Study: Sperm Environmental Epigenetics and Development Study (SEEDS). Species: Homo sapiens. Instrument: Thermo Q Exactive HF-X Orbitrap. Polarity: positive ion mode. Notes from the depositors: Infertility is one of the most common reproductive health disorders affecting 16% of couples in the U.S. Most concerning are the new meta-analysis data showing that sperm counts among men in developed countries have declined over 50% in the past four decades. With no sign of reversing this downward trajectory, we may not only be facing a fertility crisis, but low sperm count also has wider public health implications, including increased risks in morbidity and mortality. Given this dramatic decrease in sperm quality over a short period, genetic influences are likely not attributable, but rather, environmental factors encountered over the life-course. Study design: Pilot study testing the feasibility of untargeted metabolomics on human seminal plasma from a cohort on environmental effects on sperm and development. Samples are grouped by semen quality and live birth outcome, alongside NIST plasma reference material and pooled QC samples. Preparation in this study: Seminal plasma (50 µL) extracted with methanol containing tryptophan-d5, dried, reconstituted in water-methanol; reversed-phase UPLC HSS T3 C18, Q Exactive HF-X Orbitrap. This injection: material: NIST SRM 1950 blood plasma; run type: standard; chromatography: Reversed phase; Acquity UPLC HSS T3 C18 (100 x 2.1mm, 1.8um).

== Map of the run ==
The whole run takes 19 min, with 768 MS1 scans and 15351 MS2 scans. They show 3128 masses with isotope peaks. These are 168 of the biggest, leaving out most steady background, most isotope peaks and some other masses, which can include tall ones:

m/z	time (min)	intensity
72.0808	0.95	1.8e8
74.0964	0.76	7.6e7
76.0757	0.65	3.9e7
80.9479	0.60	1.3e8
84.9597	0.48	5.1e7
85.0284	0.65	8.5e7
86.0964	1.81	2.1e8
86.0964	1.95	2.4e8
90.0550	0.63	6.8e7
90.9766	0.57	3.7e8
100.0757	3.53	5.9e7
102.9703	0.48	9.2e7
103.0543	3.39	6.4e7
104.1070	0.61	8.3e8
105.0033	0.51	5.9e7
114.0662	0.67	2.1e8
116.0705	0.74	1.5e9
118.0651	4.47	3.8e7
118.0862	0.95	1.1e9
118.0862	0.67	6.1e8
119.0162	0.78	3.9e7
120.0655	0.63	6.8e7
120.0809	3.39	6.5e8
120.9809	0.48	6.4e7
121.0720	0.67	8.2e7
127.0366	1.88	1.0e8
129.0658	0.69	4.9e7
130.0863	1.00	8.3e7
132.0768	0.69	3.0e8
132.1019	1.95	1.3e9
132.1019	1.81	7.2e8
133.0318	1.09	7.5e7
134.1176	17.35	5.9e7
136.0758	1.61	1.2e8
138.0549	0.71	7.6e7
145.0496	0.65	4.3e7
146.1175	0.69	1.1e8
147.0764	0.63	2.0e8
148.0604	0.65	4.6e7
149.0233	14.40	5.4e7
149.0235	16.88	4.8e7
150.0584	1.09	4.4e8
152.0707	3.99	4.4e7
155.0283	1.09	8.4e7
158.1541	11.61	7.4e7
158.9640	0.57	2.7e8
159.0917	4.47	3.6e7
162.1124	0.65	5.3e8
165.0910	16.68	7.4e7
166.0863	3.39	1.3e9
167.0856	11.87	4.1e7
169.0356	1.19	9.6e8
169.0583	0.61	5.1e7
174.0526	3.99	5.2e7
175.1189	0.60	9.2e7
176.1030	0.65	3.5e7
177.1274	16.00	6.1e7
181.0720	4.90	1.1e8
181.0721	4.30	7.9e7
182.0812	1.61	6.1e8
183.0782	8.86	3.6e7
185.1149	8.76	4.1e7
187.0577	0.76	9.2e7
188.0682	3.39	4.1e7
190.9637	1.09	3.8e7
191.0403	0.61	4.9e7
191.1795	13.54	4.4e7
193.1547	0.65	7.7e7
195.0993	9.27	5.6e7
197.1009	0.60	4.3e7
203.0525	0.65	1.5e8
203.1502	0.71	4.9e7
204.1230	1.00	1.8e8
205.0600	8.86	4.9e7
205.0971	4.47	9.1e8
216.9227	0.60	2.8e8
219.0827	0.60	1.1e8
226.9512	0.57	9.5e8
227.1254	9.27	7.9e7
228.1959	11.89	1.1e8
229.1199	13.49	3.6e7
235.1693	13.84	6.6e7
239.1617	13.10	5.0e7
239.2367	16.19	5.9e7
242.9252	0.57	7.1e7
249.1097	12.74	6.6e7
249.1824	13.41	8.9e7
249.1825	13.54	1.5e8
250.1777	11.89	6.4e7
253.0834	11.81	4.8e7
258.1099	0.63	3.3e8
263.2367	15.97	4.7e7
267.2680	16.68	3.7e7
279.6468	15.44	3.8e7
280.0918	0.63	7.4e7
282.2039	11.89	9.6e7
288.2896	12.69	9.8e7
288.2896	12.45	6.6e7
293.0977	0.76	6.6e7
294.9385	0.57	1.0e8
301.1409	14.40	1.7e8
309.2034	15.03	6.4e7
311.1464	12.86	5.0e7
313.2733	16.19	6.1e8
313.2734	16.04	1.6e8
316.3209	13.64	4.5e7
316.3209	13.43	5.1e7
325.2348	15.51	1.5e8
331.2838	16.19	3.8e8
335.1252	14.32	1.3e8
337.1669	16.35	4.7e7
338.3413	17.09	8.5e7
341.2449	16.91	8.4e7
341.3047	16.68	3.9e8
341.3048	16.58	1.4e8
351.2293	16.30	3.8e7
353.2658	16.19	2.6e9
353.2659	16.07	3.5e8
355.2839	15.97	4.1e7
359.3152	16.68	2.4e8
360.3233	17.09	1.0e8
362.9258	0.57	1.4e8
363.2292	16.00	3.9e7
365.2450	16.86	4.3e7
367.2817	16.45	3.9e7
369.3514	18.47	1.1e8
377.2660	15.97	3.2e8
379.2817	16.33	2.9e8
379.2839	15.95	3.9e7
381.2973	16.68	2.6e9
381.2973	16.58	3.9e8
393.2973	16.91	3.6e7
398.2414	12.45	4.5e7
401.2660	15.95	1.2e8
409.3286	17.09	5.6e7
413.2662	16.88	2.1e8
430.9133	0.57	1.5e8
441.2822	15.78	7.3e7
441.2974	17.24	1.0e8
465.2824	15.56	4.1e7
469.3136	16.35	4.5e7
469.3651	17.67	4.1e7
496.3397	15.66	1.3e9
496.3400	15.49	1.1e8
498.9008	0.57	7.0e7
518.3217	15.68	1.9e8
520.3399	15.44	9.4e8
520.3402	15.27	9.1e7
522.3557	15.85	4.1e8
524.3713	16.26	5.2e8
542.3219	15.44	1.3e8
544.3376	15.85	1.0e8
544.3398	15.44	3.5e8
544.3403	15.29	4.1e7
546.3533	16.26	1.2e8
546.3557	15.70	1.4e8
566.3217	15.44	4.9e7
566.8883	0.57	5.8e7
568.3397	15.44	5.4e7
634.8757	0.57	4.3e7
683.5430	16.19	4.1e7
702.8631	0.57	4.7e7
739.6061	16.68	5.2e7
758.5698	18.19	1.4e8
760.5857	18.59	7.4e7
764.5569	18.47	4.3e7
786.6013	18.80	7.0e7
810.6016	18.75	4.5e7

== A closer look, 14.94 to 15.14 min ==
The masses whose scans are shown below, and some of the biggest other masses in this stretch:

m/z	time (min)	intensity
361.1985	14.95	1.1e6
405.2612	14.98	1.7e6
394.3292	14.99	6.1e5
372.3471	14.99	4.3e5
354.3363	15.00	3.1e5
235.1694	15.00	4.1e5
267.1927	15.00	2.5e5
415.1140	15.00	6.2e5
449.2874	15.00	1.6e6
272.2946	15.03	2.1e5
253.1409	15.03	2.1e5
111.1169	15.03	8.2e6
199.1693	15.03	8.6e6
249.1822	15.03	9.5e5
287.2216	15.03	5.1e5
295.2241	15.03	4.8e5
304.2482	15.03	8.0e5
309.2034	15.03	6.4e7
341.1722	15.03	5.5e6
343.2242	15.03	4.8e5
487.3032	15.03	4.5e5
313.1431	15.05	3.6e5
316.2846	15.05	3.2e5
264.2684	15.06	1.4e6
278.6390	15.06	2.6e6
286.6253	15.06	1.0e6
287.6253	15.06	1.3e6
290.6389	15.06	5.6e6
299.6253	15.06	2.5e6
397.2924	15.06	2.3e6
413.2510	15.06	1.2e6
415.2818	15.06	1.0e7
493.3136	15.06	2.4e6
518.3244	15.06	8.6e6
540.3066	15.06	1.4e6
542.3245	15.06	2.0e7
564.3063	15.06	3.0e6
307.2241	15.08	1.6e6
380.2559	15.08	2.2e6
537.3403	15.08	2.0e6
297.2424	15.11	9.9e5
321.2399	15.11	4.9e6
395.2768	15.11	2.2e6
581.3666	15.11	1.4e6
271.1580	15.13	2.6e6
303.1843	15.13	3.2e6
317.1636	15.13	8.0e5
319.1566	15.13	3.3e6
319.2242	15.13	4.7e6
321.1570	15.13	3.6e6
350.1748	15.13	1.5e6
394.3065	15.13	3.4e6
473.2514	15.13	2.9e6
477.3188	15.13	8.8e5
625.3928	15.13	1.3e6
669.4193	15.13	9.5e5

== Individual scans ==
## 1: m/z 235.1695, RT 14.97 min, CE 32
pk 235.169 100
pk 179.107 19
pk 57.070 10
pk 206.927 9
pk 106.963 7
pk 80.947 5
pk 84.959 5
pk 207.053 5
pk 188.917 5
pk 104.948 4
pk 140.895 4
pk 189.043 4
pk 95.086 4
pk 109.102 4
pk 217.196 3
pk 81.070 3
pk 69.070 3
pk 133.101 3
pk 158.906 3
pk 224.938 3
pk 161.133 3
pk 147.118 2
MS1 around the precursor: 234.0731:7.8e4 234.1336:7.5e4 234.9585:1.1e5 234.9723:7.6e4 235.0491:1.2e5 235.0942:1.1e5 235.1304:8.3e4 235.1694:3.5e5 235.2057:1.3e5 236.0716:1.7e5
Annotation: Ion formula C15H23O2+; adduct and structure open. Possibly formed in the source. The spectrum may be mixed.

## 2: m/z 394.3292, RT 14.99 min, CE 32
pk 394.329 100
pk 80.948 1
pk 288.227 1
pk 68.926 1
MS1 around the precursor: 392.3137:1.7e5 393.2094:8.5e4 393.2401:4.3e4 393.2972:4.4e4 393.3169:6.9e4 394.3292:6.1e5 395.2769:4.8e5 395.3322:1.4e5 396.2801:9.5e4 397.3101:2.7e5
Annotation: Ion formula C22H45NNaO3+; adduct and structure open. Another ion of the same compound would help confirm this.

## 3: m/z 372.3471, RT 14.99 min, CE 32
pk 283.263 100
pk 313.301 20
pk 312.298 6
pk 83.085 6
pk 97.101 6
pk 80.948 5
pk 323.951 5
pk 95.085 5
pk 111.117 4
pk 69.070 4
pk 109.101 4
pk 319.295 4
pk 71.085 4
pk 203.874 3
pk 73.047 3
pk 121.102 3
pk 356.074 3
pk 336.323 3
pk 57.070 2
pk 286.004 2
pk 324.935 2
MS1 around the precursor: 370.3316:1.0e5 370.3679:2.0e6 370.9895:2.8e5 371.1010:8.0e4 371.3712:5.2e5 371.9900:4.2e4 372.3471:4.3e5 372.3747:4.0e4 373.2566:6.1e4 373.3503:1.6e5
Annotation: Ion formula C22H46NO3+; adduct and structure open.
Structure candidates, most likely first:
- 2-hexadecanoyloxyethyl-(2-hydroxyethyl)-dimethylazanium, CCCCCCCCCCCCCCCC(=O)OCC[N+](C)(C)CCO as [M]+, p=0.15
- 6-heptadecyl-4-hydroxyoxan-2-one, CCCCCCCCCCCCCCCCCC1CC(O)CC(=O)O1 as [M+NH4]+, p=0.04
- other, p=0.81
Peak formulas, by exact mass:
- 69.070 C5H9+
- 83.085 C6H11+
- 95.085 C7H11+
- 97.101 C7H13+
- 111.117 C8H15+
- 283.263 C18H35O2+ (loss of C4H11NO)

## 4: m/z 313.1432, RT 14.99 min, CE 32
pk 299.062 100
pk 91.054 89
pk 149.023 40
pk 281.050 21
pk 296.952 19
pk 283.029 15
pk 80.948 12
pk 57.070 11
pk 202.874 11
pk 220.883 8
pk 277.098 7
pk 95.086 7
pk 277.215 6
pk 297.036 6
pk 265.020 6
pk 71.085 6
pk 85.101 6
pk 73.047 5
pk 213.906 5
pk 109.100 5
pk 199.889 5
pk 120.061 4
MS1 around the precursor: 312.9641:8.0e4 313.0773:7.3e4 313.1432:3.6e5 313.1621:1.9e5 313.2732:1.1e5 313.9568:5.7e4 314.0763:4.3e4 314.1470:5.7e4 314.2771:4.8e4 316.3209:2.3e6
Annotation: By mass alone: 95.086 C7H11+, 91.054 C7H7+, 85.101 C6H13+, 71.085 C5H11+, 57.070 C4H9+. Commonly read as 91.054 (benzyl or tropylium), though other structures fit. The spectrum may be mixed.

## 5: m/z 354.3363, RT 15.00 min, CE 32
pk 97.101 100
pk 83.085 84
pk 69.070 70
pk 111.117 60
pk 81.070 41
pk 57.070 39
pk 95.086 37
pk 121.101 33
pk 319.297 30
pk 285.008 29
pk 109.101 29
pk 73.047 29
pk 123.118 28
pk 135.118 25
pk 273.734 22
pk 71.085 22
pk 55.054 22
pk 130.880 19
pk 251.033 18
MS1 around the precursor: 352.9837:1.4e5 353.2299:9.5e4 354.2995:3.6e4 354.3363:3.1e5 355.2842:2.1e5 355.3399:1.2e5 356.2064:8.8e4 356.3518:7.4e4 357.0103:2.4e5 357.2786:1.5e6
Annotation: Ranked ion formulas (unconfirmed): C22H44NO2+ 0.80. The first would be C22H43NO2 as [M+H]+. Under C22H44NO2+: peaks explained: 135.118 C10H15+, 123.118 C9H15+, 121.101 C9H13+, 111.117 C8H15+, 109.101 C8H13+, 97.101 C7H13+, 95.086 C7H11+, 83.085 C6H11+, 81.070 C6H9+, 71.085 C5H11+, 69.070 C5H9+, 57.070 C4H9+, 55.054 C4H7+.

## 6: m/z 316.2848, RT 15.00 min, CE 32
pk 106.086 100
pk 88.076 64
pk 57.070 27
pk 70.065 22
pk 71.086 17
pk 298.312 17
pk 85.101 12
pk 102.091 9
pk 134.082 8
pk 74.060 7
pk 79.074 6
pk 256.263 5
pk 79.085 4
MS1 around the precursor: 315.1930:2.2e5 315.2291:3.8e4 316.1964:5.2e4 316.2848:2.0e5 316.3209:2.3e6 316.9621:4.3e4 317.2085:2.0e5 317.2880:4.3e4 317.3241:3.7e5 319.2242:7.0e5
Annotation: Likely formula C18H37NO3 ([M+H]+, ion C18H38NO3+). The spectrum may be mixed.
Structure candidates for C18H37NO3 [M+H]+, most likely first:
- N,N-bis(2-hydroxyethyl)tetradecanamide, CCCCCCCCCCCCCC(=O)N(CCO)CCO, p=0.25
- other, p=0.75
Peak formulas, by exact mass:
- 57.070 C4H9+
- 70.065 C4H8N+
- 71.086 C5H11+
- 74.060 C3H8NO+
- 85.101 C6H13+
- 88.076 C4H10NO+
- 102.091 C5H12NO+
- 106.086 C4H12NO2+
- 134.082 C5H12NO3+
- 256.263 C16H34NO+ (loss of C2H4O2)

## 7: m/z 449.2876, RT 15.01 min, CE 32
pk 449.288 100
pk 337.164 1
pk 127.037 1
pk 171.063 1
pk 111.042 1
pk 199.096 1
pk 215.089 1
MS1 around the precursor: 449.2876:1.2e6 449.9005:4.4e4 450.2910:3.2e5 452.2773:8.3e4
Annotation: Ion formula C24H42NaO6+; adduct and structure open.
Peak formulas, by exact mass:
- 111.042 C4H8NaO2+
- 127.037 C4H8NaO3+
- 171.063 C6H12NaO4+
- 199.096 C10H15O4+
- 215.089 C8H16NaO5+
- 449.288 precursor

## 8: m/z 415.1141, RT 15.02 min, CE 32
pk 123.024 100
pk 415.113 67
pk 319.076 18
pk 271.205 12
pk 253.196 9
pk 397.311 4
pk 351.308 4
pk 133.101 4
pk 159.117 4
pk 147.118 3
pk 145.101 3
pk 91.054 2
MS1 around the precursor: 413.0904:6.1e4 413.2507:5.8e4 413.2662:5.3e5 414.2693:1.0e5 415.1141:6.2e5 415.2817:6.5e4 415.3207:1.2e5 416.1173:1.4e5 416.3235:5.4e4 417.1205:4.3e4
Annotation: Likely formula C26H16F2O3 ([M+H]+, ion C26H17F2O3+). Likely class: Benzene and substituted derivatives.
Peak formulas, by exact mass:
- 123.024 C7H4FO+
- 415.113 precursor

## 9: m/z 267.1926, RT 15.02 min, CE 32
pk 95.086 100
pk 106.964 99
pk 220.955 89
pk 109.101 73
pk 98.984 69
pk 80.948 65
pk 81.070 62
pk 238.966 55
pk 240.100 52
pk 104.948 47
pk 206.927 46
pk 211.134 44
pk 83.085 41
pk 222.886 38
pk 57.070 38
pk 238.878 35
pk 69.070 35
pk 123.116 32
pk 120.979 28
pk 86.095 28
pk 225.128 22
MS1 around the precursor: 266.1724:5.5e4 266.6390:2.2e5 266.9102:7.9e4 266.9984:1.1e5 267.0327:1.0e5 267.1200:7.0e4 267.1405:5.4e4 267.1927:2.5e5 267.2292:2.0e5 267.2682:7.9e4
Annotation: By mass alone: 69.070 C5H9+, 57.070 C4H9+. The spectrum may be mixed.

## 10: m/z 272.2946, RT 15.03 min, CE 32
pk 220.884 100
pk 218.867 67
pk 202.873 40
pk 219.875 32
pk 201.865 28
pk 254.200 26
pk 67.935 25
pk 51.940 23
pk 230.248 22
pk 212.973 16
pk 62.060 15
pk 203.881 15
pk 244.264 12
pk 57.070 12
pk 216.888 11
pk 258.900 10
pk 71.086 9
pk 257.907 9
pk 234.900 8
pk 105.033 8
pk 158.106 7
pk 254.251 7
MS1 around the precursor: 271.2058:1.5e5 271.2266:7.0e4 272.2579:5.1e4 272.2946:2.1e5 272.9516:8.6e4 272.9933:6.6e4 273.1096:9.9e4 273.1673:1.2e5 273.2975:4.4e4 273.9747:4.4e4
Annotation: Reads as inorganic or metal-containing ion. This scan alone may not settle the call. The spectrum may be mixed.

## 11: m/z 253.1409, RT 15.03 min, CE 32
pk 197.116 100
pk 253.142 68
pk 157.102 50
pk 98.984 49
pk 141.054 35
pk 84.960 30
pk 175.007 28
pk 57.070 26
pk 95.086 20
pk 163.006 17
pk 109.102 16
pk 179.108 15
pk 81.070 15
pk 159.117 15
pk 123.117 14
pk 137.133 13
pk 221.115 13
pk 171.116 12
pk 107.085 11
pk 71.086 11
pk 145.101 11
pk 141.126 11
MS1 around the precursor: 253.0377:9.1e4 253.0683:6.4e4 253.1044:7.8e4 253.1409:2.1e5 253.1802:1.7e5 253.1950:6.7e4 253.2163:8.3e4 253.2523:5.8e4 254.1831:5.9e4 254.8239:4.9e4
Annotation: Ion formula probably C12H22NaO4+. This spectrum alone may not be enough to confirm it. The spectrum may be mixed.
Peak formulas, by exact mass:
- 57.070 C4H9+
- 71.086 C5H11+
- 81.070 C6H9+
- 95.086 C7H11+
- 107.085 C8H11+
- 109.102 C8H13+
- 123.117 C9H15+
- 137.133 C10H17+
- 145.101 C11H13+
- 157.102 C12H13+
- 159.117 C12H15+
- 197.116 C11H17O3+
- 221.115 C11H18NaO3+ (loss of CH4O)
- 253.142 precursor

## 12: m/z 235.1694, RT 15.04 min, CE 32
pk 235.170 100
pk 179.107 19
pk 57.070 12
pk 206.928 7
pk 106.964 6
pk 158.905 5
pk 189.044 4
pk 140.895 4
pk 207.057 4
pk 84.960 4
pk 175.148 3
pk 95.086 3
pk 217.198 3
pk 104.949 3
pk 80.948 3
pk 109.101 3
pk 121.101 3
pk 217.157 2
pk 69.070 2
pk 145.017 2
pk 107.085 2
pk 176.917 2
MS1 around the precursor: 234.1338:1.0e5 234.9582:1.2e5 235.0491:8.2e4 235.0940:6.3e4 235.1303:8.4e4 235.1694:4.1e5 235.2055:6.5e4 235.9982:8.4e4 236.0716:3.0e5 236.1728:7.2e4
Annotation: Ion formula C15H23O2+; adduct and structure open. The spectrum may be mixed.

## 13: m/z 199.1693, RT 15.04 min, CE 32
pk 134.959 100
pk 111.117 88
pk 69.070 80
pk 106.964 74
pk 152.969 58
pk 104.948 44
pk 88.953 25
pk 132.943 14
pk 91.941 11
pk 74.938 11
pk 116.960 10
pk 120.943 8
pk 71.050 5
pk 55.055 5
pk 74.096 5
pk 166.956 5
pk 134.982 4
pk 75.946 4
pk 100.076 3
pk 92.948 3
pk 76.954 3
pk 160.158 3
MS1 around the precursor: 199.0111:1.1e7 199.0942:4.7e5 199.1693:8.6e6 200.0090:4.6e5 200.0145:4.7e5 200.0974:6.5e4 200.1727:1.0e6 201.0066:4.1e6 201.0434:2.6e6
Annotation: Ion formula C12H23O2+; adduct and structure open. Some main peaks are unassigned, so the spectrum may be mixed. The spectrum may be mixed.

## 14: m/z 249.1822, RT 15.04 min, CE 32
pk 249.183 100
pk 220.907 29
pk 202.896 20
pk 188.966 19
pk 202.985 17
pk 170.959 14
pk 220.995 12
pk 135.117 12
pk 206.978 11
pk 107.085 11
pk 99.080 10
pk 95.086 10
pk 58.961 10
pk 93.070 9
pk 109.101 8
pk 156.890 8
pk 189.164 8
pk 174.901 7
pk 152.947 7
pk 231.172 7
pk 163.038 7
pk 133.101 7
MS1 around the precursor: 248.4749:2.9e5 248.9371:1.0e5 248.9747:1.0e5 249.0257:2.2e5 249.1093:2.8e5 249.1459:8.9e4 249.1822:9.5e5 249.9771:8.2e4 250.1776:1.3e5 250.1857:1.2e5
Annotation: Reads as inorganic or metal-containing ion. The spectrum may be mixed.

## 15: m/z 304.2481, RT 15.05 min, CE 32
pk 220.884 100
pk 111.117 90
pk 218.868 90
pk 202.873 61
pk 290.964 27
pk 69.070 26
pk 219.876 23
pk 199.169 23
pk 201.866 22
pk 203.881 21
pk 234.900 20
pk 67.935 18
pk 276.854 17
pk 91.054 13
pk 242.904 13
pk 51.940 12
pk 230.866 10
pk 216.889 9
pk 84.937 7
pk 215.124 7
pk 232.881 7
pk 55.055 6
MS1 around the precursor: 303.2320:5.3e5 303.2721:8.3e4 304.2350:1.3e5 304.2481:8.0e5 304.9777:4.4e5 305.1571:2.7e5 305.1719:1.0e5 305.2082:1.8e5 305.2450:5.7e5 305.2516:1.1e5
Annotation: Ion formula C16H34NO4+; adduct and structure open. Some main peaks are unassigned, so the spectrum may be mixed.

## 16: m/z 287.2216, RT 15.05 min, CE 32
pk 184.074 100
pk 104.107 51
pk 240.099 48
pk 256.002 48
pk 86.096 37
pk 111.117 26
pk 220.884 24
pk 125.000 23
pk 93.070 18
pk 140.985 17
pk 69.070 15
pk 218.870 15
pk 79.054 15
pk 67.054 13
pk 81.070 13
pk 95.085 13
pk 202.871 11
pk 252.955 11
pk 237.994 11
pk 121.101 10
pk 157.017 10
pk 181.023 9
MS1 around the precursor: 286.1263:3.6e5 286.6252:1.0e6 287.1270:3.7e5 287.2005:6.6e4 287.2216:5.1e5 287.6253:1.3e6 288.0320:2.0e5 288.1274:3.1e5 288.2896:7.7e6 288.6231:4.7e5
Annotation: By mass alone: 111.117 C8H15+, 95.085 C7H11+, 86.096 C5H12N+, 81.070 C6H9+, 79.054 C6H7+, 69.070 C5H9+, 67.054 C5H7+. The spectrum may be mixed.

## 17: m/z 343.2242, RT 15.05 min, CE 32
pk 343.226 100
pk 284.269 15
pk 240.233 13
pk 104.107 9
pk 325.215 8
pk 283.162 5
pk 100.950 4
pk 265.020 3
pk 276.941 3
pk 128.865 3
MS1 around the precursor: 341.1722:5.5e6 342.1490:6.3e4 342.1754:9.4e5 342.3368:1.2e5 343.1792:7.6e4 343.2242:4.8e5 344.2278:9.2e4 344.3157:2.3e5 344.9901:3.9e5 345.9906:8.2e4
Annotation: Ion formula probably C20H32NaO3+. This scan alone may not settle the call.

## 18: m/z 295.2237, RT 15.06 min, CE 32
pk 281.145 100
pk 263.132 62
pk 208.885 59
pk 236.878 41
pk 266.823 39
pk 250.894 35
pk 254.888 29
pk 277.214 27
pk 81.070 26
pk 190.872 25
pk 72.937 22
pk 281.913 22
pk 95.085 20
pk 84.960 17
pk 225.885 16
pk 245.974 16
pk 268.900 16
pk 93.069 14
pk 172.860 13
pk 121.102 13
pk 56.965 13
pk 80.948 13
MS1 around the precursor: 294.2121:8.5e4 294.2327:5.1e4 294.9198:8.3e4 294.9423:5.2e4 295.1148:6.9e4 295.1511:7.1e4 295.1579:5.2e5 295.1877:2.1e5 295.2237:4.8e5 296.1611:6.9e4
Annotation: By mass alone: 95.085 C7H11+, 81.070 C6H9+. The spectrum may be mixed.

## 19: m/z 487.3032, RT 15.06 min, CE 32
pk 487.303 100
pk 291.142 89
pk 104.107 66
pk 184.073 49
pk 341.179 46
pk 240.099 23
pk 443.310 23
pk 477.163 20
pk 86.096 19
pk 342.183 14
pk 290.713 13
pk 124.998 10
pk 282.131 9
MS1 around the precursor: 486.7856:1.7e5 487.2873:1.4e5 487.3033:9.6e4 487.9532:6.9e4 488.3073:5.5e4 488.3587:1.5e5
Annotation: By mass alone: 104.107 C5H14NO+, 86.096 C5H12N+. Commonly read as 104.107 (choline), though other structures fit. The spectrum may be mixed.

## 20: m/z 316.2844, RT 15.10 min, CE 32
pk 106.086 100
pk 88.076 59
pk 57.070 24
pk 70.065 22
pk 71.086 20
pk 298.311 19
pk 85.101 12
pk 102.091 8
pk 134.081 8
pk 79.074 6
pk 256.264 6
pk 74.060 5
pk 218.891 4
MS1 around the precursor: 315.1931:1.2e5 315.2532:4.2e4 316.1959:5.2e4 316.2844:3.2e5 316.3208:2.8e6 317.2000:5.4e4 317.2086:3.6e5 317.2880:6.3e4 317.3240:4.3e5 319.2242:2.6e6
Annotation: Likely formula C18H37NO3 ([M+H]+, ion C18H38NO3+). The spectrum may be mixed.
Structure candidates for C18H37NO3 [M+H]+, most likely first:
- N,N-bis(2-hydroxyethyl)tetradecanamide, CCCCCCCCCCCCCC(=O)N(CCO)CCO, p=0.25
- other, p=0.75
Peak formulas, by exact mass:
- 57.070 C4H9+
- 70.065 C4H8N+
- 71.086 C5H11+
- 74.060 C3H8NO+
- 85.101 C6H13+
- 88.076 C4H10NO+
- 102.091 C5H12NO+
- 106.086 C4H12NO2+
- 134.081 C5H12NO3+
- 256.264 C16H34NO+ (loss of C2H4O2)

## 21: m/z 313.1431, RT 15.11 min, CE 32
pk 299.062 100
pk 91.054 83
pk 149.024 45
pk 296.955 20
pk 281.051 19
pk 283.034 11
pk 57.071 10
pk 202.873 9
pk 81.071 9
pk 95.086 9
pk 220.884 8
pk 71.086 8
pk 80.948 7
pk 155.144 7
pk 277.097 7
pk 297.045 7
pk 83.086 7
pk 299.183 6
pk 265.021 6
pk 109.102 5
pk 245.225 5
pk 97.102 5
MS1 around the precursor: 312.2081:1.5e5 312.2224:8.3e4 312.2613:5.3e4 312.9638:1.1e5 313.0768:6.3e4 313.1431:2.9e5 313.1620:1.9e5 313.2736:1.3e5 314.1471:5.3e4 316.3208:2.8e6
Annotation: By mass alone: 109.102 C8H13+, 95.086 C7H11+, 91.054 C7H7+, 83.086 C6H11+, 71.086 C5H11+. Commonly read as 91.054 (benzyl or tropylium), though other structures fit. The spectrum may be mixed.

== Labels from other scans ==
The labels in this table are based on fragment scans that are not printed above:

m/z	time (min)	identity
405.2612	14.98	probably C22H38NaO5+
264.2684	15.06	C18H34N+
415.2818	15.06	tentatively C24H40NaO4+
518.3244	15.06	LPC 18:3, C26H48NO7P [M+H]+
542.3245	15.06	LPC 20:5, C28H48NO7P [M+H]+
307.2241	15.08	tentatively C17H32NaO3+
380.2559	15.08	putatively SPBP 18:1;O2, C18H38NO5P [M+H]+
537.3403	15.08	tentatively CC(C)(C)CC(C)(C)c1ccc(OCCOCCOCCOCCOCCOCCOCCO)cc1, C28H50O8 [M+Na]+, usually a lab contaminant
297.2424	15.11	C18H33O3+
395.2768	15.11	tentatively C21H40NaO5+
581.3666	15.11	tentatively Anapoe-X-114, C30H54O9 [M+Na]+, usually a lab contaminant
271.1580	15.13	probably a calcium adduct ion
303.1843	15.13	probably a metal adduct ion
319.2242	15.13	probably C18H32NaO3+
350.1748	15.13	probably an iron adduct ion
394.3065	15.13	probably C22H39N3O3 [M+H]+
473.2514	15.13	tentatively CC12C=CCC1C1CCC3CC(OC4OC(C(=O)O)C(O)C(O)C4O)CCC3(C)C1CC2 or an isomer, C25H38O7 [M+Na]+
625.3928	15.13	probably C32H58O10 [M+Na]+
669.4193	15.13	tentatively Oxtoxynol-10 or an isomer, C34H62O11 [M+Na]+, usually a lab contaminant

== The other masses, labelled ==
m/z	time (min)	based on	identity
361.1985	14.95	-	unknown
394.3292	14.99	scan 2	probably C22H45NNaO3+
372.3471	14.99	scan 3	C22H46NO3+
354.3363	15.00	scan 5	unknown
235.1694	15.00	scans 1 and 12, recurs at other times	probably C15H23O2+ (the spectrum may be mixed) (perhaps background, or a peak's tail)
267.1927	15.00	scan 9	unknown
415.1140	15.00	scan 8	probably C26H16F2O3 [M+H]+
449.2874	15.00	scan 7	C24H42NaO6+
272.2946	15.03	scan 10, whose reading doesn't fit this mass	unknown
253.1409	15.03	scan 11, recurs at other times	tentatively C12H22NaO4+ (the spectrum may be mixed) (perhaps background, or a peak's tail)
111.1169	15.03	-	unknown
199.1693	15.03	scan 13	probably C12H23O2+ (the spectrum may be mixed)
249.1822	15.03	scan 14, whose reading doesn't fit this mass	unknown
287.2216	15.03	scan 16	unknown
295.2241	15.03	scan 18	unknown
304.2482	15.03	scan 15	probably C16H34NO4+ (the spectrum may be mixed)
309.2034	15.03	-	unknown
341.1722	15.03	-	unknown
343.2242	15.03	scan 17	tentatively C20H32NaO3+
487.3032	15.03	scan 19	unknown
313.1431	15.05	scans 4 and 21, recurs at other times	unknown (perhaps background, or a peak's tail)
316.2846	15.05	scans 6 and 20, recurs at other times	probably C18H37NO3 [M+H]+ (the spectrum may be mixed) (perhaps background, or a peak's tail)
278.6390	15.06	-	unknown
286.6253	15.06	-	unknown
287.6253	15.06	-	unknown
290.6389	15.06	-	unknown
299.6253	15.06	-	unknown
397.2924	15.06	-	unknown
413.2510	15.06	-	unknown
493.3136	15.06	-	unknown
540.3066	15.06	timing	probably [M+Na]+ of the molecule that gives 518.3244 (LPC 18:3)
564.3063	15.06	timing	probably [M+Na]+ of the molecule that gives 542.3245 (LPC 20:5)
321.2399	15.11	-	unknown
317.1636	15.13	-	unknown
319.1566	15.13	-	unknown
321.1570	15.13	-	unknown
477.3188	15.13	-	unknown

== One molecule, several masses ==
- At 15.06 min, 2 masses probably come from one molecule, LPC 20:5 (C28H48NO7P): 542.3245 [M+H]+ and 564.3063 [M+Na]+.
- At 15.06 min, 2 masses probably come from one molecule, LPC 18:3 (C26H48NO7P): 518.3244 [M+H]+ and 540.3066 [M+Na]+.